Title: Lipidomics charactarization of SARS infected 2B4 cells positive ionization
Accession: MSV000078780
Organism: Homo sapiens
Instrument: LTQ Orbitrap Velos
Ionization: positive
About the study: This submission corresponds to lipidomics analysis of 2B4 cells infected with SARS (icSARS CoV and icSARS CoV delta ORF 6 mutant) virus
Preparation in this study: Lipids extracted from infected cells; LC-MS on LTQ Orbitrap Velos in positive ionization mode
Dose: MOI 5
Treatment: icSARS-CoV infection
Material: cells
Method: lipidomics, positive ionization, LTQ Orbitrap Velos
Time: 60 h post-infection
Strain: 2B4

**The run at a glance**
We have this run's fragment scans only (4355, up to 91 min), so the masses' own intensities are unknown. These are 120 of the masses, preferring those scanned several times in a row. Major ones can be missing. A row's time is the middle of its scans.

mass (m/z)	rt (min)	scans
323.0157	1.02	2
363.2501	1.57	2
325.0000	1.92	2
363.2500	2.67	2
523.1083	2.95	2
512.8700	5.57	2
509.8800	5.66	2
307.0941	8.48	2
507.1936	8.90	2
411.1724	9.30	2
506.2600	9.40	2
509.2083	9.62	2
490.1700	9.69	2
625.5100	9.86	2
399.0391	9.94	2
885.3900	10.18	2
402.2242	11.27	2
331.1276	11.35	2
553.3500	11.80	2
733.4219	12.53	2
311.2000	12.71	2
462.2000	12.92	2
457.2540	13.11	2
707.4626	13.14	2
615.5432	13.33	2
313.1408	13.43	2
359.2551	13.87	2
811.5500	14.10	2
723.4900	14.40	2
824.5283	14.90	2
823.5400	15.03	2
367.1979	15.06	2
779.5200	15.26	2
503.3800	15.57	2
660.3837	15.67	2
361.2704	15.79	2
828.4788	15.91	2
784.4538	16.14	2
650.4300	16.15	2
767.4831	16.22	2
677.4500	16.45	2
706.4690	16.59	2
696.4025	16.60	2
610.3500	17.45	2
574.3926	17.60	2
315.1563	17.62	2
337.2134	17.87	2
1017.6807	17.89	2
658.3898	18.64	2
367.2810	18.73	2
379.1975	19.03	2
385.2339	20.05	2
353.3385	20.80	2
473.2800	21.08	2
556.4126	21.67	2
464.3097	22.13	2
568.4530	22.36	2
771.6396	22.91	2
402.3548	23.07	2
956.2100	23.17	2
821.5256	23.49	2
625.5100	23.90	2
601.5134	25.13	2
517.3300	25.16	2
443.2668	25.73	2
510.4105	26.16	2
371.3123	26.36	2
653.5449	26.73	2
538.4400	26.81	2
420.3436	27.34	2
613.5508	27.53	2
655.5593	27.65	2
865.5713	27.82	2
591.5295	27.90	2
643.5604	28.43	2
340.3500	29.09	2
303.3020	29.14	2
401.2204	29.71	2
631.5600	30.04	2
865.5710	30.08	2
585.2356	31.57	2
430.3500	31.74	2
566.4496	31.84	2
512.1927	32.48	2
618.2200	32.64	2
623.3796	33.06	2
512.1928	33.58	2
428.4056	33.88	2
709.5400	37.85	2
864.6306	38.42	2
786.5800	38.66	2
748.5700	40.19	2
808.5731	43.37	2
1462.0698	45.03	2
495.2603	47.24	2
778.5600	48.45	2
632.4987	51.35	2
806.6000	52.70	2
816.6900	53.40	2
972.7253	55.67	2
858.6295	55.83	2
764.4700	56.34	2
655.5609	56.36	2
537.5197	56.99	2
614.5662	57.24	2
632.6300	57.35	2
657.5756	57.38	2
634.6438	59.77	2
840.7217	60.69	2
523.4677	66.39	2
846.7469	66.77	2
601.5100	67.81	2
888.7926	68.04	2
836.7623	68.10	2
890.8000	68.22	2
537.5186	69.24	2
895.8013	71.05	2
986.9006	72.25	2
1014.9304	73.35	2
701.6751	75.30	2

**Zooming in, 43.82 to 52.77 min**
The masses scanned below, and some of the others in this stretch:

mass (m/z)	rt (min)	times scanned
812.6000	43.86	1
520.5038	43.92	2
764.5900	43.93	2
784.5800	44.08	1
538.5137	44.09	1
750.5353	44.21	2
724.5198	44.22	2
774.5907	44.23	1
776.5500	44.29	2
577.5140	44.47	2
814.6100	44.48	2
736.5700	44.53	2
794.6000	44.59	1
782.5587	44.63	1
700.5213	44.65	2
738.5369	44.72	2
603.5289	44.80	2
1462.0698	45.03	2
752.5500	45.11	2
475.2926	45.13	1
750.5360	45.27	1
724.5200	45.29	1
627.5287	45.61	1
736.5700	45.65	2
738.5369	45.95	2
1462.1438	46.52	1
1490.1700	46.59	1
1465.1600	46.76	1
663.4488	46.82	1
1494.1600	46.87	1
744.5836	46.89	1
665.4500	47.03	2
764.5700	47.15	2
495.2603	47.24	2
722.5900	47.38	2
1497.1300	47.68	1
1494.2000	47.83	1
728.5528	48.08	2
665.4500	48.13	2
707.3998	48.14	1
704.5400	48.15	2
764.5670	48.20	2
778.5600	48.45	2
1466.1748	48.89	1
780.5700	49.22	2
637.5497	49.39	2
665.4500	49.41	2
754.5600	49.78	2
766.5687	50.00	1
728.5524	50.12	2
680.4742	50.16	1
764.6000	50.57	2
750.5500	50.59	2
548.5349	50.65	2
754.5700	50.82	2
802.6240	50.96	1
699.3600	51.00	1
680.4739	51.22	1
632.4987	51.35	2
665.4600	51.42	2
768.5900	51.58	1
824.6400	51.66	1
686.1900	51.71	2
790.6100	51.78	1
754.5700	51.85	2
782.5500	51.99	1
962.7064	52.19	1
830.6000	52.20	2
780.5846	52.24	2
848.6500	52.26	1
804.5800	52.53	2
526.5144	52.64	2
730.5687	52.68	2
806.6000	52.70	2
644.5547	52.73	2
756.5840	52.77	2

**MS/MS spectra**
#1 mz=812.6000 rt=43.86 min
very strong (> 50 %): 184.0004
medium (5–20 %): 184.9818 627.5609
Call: Ion formula probably C46H85NO8P+. The selected precursor is its M+2 isotope peak.

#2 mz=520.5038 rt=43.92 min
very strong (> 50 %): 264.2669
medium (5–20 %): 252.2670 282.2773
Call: Tentatively the lipid Cer 34:1;O2 (C34H67NO3, [M+H-H2O]+). Estimated probability 0.57.

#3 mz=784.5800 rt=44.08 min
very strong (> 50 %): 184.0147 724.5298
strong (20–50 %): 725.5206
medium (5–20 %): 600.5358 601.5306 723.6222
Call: Fragment formulas: 601.5306 C43H69O+, 184.0147 C7H7NO3P+. Tentatively the lipid PC 36:3 (C44H82NO8P, [M+H]+).

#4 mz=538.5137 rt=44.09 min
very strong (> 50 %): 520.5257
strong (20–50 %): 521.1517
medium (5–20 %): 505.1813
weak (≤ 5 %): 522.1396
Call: Ion formula probably C34H68NO3+. A better scan would help confirm this. Some main peaks are unassigned, so the spectrum may be mixed.

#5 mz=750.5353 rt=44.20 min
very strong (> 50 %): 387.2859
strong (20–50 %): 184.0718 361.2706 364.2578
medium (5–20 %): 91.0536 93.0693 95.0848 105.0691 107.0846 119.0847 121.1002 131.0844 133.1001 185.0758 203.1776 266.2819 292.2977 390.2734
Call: Composition C43H77NO7P+; not identified further. Estimated probability 1.00. Likely class: Glycerophospholipids.

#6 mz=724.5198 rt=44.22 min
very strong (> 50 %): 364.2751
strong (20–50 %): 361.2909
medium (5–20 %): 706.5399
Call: Ion formula probably C41H75NO7P+. A better scan would help confirm this. Estimated probability 0.73.

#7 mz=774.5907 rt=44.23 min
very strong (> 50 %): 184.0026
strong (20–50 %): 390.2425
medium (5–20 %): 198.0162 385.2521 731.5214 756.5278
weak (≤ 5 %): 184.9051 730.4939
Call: Ion formula probably C43H85NO8P+. A better scan would help confirm this.

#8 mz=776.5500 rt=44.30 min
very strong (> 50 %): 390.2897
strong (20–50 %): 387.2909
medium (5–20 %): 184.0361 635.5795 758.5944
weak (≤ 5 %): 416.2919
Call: Ion formula probably C45H79NO7P+. A better scan would help confirm this. Estimated probability 0.68.

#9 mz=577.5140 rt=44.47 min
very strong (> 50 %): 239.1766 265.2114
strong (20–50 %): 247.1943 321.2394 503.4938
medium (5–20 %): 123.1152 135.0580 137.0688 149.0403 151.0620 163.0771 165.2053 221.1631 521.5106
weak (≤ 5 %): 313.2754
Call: Composition C37H69O4+; not identified further. A better scan would help confirm this.

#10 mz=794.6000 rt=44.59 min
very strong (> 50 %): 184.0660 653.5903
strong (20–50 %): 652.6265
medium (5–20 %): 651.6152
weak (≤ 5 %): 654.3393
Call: Ion formula probably C46H85NO7P+.

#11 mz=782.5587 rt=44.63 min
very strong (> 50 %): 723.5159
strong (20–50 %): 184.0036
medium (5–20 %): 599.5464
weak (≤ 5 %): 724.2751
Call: Ion formula probably C42H82NNaO8P+. A better scan would help confirm this.

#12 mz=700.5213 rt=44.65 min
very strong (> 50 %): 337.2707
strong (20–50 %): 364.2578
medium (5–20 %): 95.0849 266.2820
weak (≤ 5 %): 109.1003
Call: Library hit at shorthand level: PE O-34:3 | C39H74NO7P | [M+H]+. (ether phosphatidylethanolamine)

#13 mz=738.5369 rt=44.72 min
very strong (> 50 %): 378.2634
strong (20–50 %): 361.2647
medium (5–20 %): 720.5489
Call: Composition C42H77NO7P+; not identified further.

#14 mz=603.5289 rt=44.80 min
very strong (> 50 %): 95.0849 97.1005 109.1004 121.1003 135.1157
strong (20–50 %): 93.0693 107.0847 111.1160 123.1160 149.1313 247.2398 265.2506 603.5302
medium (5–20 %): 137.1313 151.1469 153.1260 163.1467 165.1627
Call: Assigned product ions: 121.1003 C9H13+, 109.1004 C8H13+, 95.0849 C7H11+. Ion C39H71O4+, likely [M+H-H2O]+ of C39H72O5; structure open. Estimated probability 0.96. Likely class: Glycerolipids.

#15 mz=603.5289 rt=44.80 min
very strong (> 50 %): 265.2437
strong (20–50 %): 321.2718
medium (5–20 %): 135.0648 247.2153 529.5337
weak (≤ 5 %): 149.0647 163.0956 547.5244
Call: Composition C39H71O4+; not identified further. A better scan would help confirm this.

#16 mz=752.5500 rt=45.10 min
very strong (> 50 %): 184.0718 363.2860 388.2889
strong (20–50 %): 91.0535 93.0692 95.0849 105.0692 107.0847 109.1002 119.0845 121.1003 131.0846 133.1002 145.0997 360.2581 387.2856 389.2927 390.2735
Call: Precursor ion composition C43H79NO7P+; no structure assigned.

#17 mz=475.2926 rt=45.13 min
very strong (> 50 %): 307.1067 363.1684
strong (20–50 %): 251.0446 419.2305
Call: Fragment formulas: 419.2305 C24H36O4P+, 363.1684 C20H28O4P+, 307.1067 C16H20O4P+, 251.0446 C12H12O4P+. Ion C28H44O4P+, likely [M+H]+ of C28H43O4P; structure open. Estimated probability 0.99. Likely class: Organic phosphoric acids and derivatives.
Ranked candidates for C28H43O4P [M+H]+: bis(2,4-ditert-butylphenyl) hydrogen phosphate, CC(C)(C)c1ccc(OP(=O)(O)Oc2ccc(C(C)(C)C)cc2C(C)(C)C)c(C(C)(C)C)c1, p=36% | other, p=64%

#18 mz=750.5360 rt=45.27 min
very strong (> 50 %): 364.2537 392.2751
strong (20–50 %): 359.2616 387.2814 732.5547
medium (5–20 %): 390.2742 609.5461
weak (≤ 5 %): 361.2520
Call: Ion formula probably C43H77NO7P+. A better scan would help confirm this.

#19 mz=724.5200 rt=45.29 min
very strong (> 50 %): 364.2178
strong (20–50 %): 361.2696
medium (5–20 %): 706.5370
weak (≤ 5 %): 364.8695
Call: Ion formula probably C41H75NO7P+. A better scan would help confirm this.

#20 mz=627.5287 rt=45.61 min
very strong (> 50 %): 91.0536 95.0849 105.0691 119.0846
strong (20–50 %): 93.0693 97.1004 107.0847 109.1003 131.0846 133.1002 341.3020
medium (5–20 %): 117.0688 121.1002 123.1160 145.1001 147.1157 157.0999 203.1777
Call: Ion C41H71O4+, likely [M+H-H2O]+ of C41H72O5; structure open. Estimated probability 0.95. Likely class: Glycerolipids.

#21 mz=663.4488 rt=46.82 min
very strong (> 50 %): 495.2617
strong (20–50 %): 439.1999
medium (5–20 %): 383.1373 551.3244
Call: Likely Tris(2,4-di-tert-butylphenyl)phosphate, CC(C)(C)c1ccc(OP(=O)(Oc2ccc(C(C)(C)C)cc2C(C)(C)C)Oc2ccc(C(C)(C)C)cc2C(C)(C)C)c(C(C)(C)C)c1 or a close isomer (C42H63O4P, [M+H]+). Estimated probability 0.83. Likely class: Organic phosphoric acids and derivatives.
Ranked candidates for C42H63O4P [M+H]+: Tris(2,4-di-tert-butylphenyl)phosphate, CC(C)(C)c1ccc(OP(=O)(Oc2ccc(C(C)(C)C)cc2C(C)(C)C)Oc2ccc(C(C)(C)C)cc2C(C)(C)C)c(C(C)(C)C)c1, p=43% | tris(3,5-ditert-butylphenyl) phosphate, CC(C)(C)c1cc(OP(=O)(Oc2cc(C(C)(C)C)cc(C(C)(C)C)c2)Oc2cc(C(C)(C)C)cc(C(C)(C)C)c2)cc(C(C)(C)C)c1, p=3% | other, p=54%

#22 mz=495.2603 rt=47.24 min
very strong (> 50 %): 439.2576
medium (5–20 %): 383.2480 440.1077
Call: Composition C30H40O4P+; not identified further. A better scan would help confirm this. Some main peaks are unassigned, so the spectrum may be mixed.

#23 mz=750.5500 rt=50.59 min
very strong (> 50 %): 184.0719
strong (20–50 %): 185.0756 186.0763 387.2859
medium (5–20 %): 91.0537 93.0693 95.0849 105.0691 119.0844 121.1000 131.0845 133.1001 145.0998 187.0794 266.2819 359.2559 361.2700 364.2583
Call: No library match. No confident formula. Low-mass fragments fit 133.1001 C10H13+, 119.0844 C9H11+, 95.0849 C7H11+, 93.0693 C7H9+, 91.0537 C7H7+.

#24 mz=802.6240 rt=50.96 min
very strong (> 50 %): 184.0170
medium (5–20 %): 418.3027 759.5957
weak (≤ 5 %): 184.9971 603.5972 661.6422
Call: Ion formula probably C45H89NO8P+. A better scan would help confirm this.

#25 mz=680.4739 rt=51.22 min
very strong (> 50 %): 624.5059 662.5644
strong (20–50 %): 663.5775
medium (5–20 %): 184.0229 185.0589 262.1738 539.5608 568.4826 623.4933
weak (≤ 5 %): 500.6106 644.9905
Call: Ion formula probably C42H67NO4P+. This ion alone may not settle the call. Some main peaks are unassigned, so the spectrum may be mixed.

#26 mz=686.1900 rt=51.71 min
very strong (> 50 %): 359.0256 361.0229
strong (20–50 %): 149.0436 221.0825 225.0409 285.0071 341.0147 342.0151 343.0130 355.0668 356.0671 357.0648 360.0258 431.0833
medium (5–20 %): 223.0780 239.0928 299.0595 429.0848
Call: Likely siloxane background ion. Estimated probability 0.95.

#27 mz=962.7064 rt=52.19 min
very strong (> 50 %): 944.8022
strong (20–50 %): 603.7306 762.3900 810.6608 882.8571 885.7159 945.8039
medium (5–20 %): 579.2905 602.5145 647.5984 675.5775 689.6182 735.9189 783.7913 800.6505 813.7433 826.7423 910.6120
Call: Ion formula probably C52H100NO14+. Some main peaks are unassigned, so the spectrum may be mixed.

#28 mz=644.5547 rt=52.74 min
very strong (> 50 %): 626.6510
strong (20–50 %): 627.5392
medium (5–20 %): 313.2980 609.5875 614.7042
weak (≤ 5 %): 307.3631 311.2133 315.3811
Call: Ion formula probably C41H74NO4+. A better scan would help confirm this. Some main peaks are unassigned, so the spectrum may be mixed.

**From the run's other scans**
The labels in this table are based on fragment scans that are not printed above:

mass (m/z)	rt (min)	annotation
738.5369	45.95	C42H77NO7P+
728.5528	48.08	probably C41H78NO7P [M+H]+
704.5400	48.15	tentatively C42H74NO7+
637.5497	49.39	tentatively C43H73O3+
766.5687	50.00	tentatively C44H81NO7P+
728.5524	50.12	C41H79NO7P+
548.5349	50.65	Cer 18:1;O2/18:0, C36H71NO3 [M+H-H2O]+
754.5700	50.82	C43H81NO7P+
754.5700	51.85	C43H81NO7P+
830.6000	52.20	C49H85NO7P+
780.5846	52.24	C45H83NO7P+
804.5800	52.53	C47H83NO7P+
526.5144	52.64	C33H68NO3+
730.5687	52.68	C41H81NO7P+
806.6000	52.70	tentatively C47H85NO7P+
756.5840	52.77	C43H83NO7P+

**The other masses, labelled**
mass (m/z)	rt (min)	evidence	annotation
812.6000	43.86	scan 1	perhaps an isotope peak of C46H85NO8P+
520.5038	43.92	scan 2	tentatively Cer 34:1;O2, C34H67NO3 [M+H-H2O]+
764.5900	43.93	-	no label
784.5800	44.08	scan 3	tentatively PC 36:3, C44H82NO8P [M+H]+
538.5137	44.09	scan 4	tentatively C34H68NO3+ (the spectrum may be mixed)
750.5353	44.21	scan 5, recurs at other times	C43H77NO7P+ (perhaps background, or a peak's tail)
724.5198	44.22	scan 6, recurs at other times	tentatively C41H75NO7P+ (perhaps background, or a peak's tail)
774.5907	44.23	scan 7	tentatively C43H85NO8P+
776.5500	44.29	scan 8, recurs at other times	tentatively C45H79NO7P+ (perhaps background, or a peak's tail)
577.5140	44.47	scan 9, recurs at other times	probably C37H69O4+ (perhaps background, or a peak's tail)
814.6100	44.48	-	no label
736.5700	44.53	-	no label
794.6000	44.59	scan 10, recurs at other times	tentatively C46H85NO7P+ (perhaps background, or a peak's tail)
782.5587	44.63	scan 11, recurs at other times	tentatively C42H82NNaO8P+ (perhaps background, or a peak's tail)
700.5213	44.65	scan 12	putatively PE O-34:3, C39H74NO7P [M+H]+
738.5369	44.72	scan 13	probably C42H77NO7P+
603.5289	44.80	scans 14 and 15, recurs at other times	probably C39H72O5 [M+H-H2O]+ (perhaps background, or a peak's tail)
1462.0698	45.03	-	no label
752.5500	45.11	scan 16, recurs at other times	C43H79NO7P+ (perhaps background, or a peak's tail)
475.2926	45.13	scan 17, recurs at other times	probably C28H43O4P [M+H]+ (perhaps background, or a peak's tail)
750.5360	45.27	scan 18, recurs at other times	tentatively C43H77NO7P+ (perhaps background, or a peak's tail)
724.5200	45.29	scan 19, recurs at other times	tentatively C41H75NO7P+ (perhaps background, or a peak's tail)
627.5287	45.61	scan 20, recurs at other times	probably C41H72O5 [M+H-H2O]+ (perhaps background, or a peak's tail)
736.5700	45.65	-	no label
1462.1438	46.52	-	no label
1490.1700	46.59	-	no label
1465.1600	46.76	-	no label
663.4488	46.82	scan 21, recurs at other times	likely Tris(2,4-di-tert-butylphenyl)phosphate or an isomer, C42H63O4P [M+H]+, usually a lab contaminant (perhaps background, or a peak's tail)
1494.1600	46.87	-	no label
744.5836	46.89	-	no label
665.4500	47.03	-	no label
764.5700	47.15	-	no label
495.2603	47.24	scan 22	probably C30H40O4P+ (the spectrum may be mixed)
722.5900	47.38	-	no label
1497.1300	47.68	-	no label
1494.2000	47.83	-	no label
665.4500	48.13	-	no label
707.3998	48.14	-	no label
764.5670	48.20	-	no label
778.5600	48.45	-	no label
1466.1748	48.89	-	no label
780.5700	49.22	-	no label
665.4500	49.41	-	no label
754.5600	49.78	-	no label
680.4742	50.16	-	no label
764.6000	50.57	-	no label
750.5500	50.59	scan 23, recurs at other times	no label (perhaps background, or a peak's tail)
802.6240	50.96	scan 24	tentatively C45H89NO8P+
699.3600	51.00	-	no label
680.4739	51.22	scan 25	tentatively C42H67NO4P+ (the spectrum may be mixed)
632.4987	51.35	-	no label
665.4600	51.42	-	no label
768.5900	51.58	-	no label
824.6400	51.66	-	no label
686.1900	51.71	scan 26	probably a siloxane background ion
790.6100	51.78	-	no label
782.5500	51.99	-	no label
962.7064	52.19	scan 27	tentatively C52H100NO14+ (the spectrum may be mixed)
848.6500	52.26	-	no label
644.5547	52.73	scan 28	tentatively C41H74NO4+ (the spectrum may be mixed)